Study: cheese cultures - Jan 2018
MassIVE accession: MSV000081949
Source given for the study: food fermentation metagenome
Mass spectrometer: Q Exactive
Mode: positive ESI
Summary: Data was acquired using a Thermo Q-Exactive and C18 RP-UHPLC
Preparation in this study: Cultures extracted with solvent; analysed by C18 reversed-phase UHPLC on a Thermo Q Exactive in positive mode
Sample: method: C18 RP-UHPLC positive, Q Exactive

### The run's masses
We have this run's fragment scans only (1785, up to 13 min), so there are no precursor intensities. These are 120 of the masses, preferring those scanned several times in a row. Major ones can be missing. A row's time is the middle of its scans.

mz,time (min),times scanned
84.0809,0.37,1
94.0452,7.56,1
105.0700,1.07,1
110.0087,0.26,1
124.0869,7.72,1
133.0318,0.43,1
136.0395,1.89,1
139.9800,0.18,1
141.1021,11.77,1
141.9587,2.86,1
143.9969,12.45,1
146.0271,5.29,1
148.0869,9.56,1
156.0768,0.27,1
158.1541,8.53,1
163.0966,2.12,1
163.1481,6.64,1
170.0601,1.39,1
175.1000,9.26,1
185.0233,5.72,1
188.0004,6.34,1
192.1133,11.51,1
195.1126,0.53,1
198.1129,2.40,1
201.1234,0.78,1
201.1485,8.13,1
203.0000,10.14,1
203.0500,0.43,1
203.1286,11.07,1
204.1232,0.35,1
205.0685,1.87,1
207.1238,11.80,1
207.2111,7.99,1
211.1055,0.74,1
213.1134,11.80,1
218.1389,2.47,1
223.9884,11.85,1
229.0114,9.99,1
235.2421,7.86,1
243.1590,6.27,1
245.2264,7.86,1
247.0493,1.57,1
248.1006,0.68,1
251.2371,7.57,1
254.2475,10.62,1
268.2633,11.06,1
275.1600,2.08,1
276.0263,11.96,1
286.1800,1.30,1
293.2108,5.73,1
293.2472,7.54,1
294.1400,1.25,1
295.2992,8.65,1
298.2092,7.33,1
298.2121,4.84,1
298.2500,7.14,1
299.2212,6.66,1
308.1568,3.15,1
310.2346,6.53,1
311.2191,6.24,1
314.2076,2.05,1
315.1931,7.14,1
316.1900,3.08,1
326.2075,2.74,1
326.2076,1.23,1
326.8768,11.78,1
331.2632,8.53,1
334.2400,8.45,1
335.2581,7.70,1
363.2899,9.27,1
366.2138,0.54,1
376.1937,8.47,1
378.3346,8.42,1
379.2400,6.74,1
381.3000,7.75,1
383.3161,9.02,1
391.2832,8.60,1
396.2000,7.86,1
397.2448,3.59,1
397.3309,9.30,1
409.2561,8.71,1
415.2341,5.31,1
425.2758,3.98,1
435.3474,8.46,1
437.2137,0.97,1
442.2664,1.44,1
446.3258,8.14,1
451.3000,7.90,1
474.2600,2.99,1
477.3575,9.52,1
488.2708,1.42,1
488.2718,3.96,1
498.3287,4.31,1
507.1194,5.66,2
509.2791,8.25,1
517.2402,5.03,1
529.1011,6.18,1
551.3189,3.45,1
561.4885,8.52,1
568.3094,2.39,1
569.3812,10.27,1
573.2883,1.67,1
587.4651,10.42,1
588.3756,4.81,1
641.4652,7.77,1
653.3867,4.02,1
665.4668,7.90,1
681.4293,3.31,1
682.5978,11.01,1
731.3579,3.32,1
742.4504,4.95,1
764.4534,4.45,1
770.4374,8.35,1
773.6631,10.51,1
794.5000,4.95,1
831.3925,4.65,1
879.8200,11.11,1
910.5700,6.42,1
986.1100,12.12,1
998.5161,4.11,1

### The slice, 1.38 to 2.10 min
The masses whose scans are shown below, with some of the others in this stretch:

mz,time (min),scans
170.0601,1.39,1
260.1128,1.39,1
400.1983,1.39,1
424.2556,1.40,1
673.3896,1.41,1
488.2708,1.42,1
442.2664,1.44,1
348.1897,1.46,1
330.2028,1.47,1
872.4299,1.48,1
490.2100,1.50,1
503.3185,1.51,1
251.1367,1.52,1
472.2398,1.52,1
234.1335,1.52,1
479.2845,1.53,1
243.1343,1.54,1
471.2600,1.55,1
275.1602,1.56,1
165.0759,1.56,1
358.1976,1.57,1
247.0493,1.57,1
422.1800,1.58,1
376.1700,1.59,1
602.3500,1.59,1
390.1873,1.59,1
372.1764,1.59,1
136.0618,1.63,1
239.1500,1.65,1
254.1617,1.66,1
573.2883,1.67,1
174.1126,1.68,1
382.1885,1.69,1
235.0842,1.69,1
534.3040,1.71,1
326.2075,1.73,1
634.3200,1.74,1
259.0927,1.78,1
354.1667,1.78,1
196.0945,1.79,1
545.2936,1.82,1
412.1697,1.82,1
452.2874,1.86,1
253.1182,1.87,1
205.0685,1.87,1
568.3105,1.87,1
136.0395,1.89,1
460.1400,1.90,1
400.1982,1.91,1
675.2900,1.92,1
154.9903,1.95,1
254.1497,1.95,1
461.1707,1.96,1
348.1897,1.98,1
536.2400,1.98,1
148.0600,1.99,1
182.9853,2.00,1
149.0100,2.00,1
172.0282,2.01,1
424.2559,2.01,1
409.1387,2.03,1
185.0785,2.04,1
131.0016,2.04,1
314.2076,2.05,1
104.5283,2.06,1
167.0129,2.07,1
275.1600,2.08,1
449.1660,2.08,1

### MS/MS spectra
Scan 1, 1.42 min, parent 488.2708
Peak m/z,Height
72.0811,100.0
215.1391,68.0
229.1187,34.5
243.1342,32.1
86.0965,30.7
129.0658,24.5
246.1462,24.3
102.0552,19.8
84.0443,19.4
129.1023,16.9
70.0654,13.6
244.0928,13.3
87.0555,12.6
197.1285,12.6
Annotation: Small ions: 129.1023 C6H13N2O+, 129.0658 C5H9N2O2+, 102.0552 C4H8NO2+, 87.0555 C3H7N2O+, 86.0965 C5H12N+, 84.0443 C4H6NO+, 72.0811 C4H10N+, 70.0654 C4H8N+. Tentative formulas, best first: C21H38N5O8+ 0.08.

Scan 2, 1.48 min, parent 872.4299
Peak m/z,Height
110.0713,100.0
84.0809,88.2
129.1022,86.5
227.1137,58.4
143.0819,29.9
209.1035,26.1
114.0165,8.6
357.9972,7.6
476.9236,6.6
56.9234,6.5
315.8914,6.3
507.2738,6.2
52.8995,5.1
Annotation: Small ions: 143.0819 C6H11N2O2+, 129.1022 C6H13N2O+, 110.0713 C5H8N3+, 84.0809 C5H10N+.

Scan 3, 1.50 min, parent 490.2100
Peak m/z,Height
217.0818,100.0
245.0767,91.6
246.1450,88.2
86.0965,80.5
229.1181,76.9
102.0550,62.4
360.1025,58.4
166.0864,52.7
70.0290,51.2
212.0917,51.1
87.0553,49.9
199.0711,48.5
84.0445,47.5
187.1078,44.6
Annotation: Small ions: 102.0550 C4H8NO2+, 87.0553 C3H7N2O+, 86.0965 C5H12N+, 84.0445 C4H6NO+, 70.0290 C3H4NO+.

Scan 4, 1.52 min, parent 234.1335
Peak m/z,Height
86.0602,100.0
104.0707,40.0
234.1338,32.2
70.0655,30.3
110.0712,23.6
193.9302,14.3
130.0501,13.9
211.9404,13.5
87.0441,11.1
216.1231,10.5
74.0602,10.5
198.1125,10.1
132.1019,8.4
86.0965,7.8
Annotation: C10H19NO5, [M+H]+: Hopantenic acid or an isomer (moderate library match). CC(C)(CO)C(O)C(=O)NCCCC(=O)O.
Fragment ions: 86.0602 C4H8NO+; 87.0441 C4H7O2+; 104.0707 C4H10NO2+; 130.0501 C5H8NO3+; 198.1125 C10H16NO3+; 216.1231 C10H18NO4+; 234.1338 C10H20NO5+ precursor

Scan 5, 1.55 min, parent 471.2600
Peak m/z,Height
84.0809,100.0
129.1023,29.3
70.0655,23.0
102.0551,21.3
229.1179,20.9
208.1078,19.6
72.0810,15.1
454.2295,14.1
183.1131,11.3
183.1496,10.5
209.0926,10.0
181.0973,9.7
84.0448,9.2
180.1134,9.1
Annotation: Small ions: 129.1023 C6H13N2O+, 102.0551 C4H8NO2+, 84.0809 C5H10N+, 84.0448 C4H6NO+, 72.0810 C4H10N+, 70.0655 C4H8N+. Tentative formulas, best first: C25H35N4O5+ 0.17.

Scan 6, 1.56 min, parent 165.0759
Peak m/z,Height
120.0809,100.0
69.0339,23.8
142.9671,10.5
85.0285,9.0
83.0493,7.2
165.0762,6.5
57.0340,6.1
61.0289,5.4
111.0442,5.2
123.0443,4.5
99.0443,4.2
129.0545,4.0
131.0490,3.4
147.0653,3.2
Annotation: Small ions: 61.0289 C2H5O2+, 57.0340 C3H5O+.

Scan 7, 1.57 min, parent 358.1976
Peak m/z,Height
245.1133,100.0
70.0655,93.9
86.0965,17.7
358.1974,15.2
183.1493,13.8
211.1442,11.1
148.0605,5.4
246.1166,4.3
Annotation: Tentatively Ile-Pro-Glu, CCC(C)C(N)C(=O)N1CCCC1C(=O)NC(CCC(=O)O)C(=O)O or a related isomer (C16H27N3O6, [M+H]+).
Ranked candidates for C16H27N3O6 [M+H]+: Ile-Pro-Glu, CCC(C)C(N)C(=O)N1CCCC1C(=O)NC(CCC(=O)O)C(=O)O 0.12; Leu-Pro-Glu, CC(C)CC(N)C(=O)N1CCCC1C(=O)NC(CCC(=O)O)C(=O)O 0.10; none of these 0.78
Fragment ions: 70.0655 C4H8N+; 86.0965 C5H12N+; 148.0605 C5H10NO4+; 183.1493 C10H19N2O+; 211.1442 C11H19N2O2+; 245.1133 C10H17N2O5+; 358.1974 C16H28N3O6+ precursor

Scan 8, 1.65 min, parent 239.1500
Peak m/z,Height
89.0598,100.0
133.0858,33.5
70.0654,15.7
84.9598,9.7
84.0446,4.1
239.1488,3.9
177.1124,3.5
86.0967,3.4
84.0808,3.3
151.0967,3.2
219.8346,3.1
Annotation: Small ions: 133.0858 C6H13O3+, 89.0598 C4H9O2+, 70.0654 C4H8N+.

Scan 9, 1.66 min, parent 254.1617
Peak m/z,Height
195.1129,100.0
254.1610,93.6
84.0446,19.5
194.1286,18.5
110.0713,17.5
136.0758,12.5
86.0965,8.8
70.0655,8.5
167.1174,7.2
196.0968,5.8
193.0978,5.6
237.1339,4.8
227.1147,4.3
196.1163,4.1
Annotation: Tentatively Verpacamide A, NC(N)=NCCCC1NC(=O)C2CCCN2C1=O or a related isomer (C11H19N5O2, [M+H]+). Likely class: Carboxylic acids and derivatives.
Fragment ions: 70.0655 C4H8N+; 84.0446 C4H6NO+; 86.0965 C5H12N+; 110.0713 C5H8N3+; 136.0758 C8H10NO+; 167.1174 C9H15N2O+; 193.0978 C10H13N2O2+; 194.1286 C10H16N3O+; 195.1129 C10H15N2O2+; 237.1339 C11H17N4O2+; 254.1610 C11H20N5O2+ precursor

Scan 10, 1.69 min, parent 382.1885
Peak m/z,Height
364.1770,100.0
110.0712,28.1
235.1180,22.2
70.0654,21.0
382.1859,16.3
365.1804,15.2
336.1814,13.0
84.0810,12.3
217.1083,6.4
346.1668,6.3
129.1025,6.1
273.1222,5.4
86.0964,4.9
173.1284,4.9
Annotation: Neutral losses: H2O to 364.1770. Small ions: 129.1025 C6H13N2O+, 110.0712 C5H8N3+, 84.0810 C5H10N+, 70.0654 C4H8N+. Tentative formulas, best first: C20H24N5O3+ 0.24.

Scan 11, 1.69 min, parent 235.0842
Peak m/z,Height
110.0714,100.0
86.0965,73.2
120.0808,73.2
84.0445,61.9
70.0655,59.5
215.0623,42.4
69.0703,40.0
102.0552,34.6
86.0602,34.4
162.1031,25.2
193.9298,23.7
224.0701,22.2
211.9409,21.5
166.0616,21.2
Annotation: Small ions: 120.0808 C8H10N+, 110.0714 C5H8N3+, 102.0552 C4H8NO2+, 86.0965 C5H12N+, 86.0602 C4H8NO+, 84.0445 C4H6NO+, 70.0655 C4H8N+, 69.0703 C5H9+.

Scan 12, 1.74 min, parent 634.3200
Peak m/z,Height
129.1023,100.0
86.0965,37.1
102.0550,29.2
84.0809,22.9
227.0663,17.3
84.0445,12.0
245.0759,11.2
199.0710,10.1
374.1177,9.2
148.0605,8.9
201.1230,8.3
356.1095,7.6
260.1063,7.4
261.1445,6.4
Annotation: Small ions: 129.1023 C6H13N2O+, 102.0550 C4H8NO2+, 86.0965 C5H12N+, 84.0809 C5H10N+, 84.0445 C4H6NO+.

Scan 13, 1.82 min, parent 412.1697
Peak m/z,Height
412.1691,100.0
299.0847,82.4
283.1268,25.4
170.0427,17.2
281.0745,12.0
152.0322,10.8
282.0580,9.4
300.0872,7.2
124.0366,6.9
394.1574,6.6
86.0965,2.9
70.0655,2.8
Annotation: Ion C16H27N3NaO8+, likely [M+Na]+ of C16H27N3O8; structure open.
Fragment ions: 124.0366 C4H7NNaO2+; 152.0322 C5H7NNaO3+; 170.0427 C5H9NNaO4+; 281.0745 C10H14N2NaO6+; 282.0580 C10H13NNaO7+; 283.1268 C11H20N2NaO5+; 299.0847 C10H16N2NaO7+; 394.1574 C16H25N3NaO7+; 412.1691 C16H27N3NaO8+ precursor

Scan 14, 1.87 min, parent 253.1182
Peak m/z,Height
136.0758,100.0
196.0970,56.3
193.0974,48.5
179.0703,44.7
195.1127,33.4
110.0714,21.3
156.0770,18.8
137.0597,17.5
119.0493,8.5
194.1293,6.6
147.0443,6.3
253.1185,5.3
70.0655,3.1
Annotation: [M+H]+ of C12H16N2O4; probably COC(=O)C(Cc1ccc(O)cc1)NC(=O)CN or a near isomer. Likely class: Carboxylic acids and derivatives.
Fragment ions: 119.0493 C8H7O+; 136.0758 C8H10NO+; 137.0597 C8H9O2+; 147.0443 C9H7O2+; 179.0703 C10H11O3+; 193.0974 C10H13N2O2+; 195.1127 C10H15N2O2+; 196.0970 C10H14NO3+; 253.1185 C12H17N2O4+ precursor

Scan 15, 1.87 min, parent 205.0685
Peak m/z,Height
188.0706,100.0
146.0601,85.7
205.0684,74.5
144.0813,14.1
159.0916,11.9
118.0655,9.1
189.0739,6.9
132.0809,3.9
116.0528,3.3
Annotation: Ion formula probably C6H14NaO6+. Much of the strong signal is not assigned to this ion.

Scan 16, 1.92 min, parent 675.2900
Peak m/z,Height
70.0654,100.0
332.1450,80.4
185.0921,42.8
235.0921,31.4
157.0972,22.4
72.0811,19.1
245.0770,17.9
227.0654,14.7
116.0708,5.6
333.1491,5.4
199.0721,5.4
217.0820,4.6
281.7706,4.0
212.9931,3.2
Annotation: Small ions: 157.0972 C7H13N2O2+, 116.0708 C5H10NO2+, 72.0811 C4H10N+, 70.0654 C4H8N+.

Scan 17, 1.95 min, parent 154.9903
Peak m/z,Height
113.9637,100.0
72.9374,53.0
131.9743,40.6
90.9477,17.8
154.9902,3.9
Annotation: Likely inorganic or metal-containing ion.

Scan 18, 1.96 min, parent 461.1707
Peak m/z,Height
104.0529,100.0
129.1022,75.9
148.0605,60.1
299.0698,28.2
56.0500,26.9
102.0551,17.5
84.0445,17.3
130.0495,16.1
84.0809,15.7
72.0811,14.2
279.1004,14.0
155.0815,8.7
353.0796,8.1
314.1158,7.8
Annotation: Small ions: 155.0815 C7H11N2O2+, 130.0495 C5H8NO3+, 129.1022 C6H13N2O+, 102.0551 C4H8NO2+, 84.0809 C5H10N+, 84.0445 C4H6NO+, 72.0811 C4H10N+, 56.0500 C3H6N+.

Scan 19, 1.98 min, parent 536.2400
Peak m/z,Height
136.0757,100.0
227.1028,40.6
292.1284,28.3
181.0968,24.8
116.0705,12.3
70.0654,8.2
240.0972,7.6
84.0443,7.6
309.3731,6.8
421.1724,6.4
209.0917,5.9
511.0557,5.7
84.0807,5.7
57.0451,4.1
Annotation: Small ions: 136.0757 C8H10NO+, 116.0705 C5H10NO2+, 84.0807 C5H10N+, 84.0443 C4H6NO+, 70.0654 C4H8N+.

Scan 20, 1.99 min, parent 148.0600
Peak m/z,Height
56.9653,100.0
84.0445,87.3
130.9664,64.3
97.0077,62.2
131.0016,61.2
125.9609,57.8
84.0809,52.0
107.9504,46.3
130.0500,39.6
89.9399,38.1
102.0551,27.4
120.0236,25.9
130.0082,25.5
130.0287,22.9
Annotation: The ion is C5H10NO4+. Much of the strong signal is not assigned to this ion.

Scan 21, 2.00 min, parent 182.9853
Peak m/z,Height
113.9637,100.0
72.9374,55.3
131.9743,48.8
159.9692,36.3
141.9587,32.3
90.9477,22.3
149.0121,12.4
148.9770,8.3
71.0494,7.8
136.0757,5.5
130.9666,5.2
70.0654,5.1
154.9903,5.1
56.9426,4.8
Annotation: Likely inorganic or metal-containing ion.

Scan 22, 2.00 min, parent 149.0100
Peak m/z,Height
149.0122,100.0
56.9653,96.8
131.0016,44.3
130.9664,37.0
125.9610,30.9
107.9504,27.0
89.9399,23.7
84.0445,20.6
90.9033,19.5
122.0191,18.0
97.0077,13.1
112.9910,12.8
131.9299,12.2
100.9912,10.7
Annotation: Small ions: 84.0445 C4H6NO+.

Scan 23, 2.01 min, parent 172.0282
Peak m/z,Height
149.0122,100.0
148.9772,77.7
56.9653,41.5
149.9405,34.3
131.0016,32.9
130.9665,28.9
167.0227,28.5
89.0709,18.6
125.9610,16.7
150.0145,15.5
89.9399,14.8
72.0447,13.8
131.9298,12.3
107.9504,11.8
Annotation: Likely calcium adduct ion: CaC6H9N2Na+.

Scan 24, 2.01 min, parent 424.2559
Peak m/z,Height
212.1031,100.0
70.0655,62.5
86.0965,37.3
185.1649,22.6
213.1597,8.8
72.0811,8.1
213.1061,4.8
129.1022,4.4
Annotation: Ion formula probably C20H34N5O5+.
Fragment ions: 70.0655 C4H8N+; 72.0811 C4H10N+; 86.0965 C5H12N+; 129.1022 C6H13N2O+; 185.1649 C10H21N2O+; 212.1031 C9H14N3O3+; 213.1597 C11H21N2O2+

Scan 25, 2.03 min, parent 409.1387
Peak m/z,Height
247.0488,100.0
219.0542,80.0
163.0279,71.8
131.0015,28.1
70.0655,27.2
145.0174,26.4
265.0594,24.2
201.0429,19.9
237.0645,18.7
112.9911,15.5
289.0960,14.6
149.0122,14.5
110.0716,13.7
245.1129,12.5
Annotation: Small ions: 70.0655 C4H8N+. Tentative formulas, best first: C14H25N4O8S+ 0.33.

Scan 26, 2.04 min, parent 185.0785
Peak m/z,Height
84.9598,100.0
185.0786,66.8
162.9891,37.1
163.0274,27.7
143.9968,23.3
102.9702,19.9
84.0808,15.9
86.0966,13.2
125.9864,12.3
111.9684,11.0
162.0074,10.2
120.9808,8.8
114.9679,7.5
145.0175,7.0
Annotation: Unassigned.

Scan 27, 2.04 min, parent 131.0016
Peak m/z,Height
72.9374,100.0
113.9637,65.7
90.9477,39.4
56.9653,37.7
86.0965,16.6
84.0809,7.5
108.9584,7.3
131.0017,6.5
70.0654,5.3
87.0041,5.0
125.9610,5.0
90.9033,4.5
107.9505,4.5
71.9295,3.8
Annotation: Likely inorganic or metal-containing ion.

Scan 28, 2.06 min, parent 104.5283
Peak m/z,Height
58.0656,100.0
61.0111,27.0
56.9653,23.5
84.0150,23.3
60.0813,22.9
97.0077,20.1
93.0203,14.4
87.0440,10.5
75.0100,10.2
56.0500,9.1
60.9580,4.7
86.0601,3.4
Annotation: Unknown.

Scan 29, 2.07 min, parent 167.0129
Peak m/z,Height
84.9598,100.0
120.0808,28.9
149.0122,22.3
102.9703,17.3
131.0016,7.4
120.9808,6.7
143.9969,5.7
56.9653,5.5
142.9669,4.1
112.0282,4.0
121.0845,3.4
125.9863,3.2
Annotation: Likely calcium adduct ion: CaC5H7N2O2+.

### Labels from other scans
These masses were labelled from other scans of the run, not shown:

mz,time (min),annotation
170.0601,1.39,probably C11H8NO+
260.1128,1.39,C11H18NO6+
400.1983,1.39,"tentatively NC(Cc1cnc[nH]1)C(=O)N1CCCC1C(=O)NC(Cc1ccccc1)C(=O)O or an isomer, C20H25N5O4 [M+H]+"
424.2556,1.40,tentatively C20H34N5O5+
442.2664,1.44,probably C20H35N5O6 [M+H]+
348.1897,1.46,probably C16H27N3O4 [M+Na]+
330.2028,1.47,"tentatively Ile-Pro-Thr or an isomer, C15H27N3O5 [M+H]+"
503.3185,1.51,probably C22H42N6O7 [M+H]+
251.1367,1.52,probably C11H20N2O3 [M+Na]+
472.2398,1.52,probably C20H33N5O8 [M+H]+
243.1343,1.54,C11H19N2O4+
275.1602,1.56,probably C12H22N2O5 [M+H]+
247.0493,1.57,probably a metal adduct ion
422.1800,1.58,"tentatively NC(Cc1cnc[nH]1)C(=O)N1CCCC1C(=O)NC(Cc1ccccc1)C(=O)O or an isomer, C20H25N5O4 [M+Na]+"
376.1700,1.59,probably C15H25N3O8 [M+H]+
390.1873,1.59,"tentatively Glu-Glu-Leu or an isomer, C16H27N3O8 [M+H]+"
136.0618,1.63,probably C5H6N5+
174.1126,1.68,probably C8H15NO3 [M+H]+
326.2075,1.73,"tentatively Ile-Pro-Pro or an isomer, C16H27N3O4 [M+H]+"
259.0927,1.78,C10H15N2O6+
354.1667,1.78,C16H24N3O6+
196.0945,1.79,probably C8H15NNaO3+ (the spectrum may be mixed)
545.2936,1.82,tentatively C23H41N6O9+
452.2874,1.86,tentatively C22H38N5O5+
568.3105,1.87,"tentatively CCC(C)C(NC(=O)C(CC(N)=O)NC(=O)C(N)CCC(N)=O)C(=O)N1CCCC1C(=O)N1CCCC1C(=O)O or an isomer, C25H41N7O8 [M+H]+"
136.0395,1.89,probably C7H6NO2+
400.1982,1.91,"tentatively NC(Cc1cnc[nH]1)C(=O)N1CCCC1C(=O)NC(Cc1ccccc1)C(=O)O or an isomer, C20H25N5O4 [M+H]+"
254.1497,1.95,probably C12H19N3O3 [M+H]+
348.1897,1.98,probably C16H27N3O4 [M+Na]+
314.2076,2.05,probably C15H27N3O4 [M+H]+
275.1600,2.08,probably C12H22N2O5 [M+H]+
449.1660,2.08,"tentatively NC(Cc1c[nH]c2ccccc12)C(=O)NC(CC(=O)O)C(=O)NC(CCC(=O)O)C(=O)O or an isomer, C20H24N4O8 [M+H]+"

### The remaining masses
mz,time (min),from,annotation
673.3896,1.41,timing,probably [2M+Na]+ of the molecule that gives 348.1897 (C16H27N3O4)
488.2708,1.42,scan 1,unassigned
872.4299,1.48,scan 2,unassigned
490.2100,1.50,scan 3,unassigned
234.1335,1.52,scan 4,"tentatively Hopantenic acid or an isomer, C10H19NO5 [M+H]+"
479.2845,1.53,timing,probably [2M+Na]+ of the molecule that gives 251.1367 (C11H20N2O3)
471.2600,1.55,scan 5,unassigned
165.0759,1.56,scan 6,unassigned
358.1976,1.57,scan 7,"tentatively Ile-Pro-Glu or an isomer, C16H27N3O6 [M+H]+"
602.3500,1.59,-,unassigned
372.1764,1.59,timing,probably [M+H-H2O]+ of the molecule that gives 390.1873 (tentatively Glu-Glu-Leu or an isomer)
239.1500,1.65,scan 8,unassigned
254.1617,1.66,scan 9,"tentatively Verpacamide A or an isomer, C11H19N5O2 [M+H]+"
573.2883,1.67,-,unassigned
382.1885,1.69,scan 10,unassigned
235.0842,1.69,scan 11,unassigned
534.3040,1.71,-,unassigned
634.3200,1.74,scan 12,unassigned
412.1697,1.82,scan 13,probably C16H27N3O8 [M+Na]+
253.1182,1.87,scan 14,"likely COC(=O)C(Cc1ccc(O)cc1)NC(=O)CN or an isomer, C12H16N2O4 [M+H]+"
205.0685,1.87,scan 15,tentatively C6H14NaO6+ (the spectrum may be mixed)
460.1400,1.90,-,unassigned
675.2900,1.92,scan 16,unassigned
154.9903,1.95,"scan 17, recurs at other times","probably an inorganic or metal-containing ion (perhaps background, or a peak's tail)"
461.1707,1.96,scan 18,unassigned
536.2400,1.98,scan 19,unassigned
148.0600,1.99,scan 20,probably C5H10NO4+ (the spectrum may be mixed)
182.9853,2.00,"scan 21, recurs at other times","probably an inorganic or metal-containing ion (perhaps background, or a peak's tail)"
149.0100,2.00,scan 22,unassigned
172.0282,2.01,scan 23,probably a calcium adduct ion
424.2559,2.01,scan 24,tentatively C20H34N5O5+
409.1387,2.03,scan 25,unassigned
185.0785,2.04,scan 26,unassigned
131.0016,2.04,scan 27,probably an inorganic or metal-containing ion
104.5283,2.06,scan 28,unassigned
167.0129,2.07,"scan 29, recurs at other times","probably a calcium adduct ion (perhaps background, or a peak's tail)"

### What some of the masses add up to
- At 1.46 min, 2 masses probably come from one molecule, C16H27N3O4: 348.1897 [M+Na]+ and 673.3896 [2M+Na]+.
- At 1.52 min, 2 masses probably come from one molecule, C11H20N2O3: 251.1367 [M+Na]+ and 479.2845 [2M+Na]+.
- At 1.59 min, 2 masses probably come from one molecule, tentatively Glu-Glu-Leu or an isomer (C16H27N3O8): 390.1873 [M+H]+ and 372.1764 [M+H-H2O]+.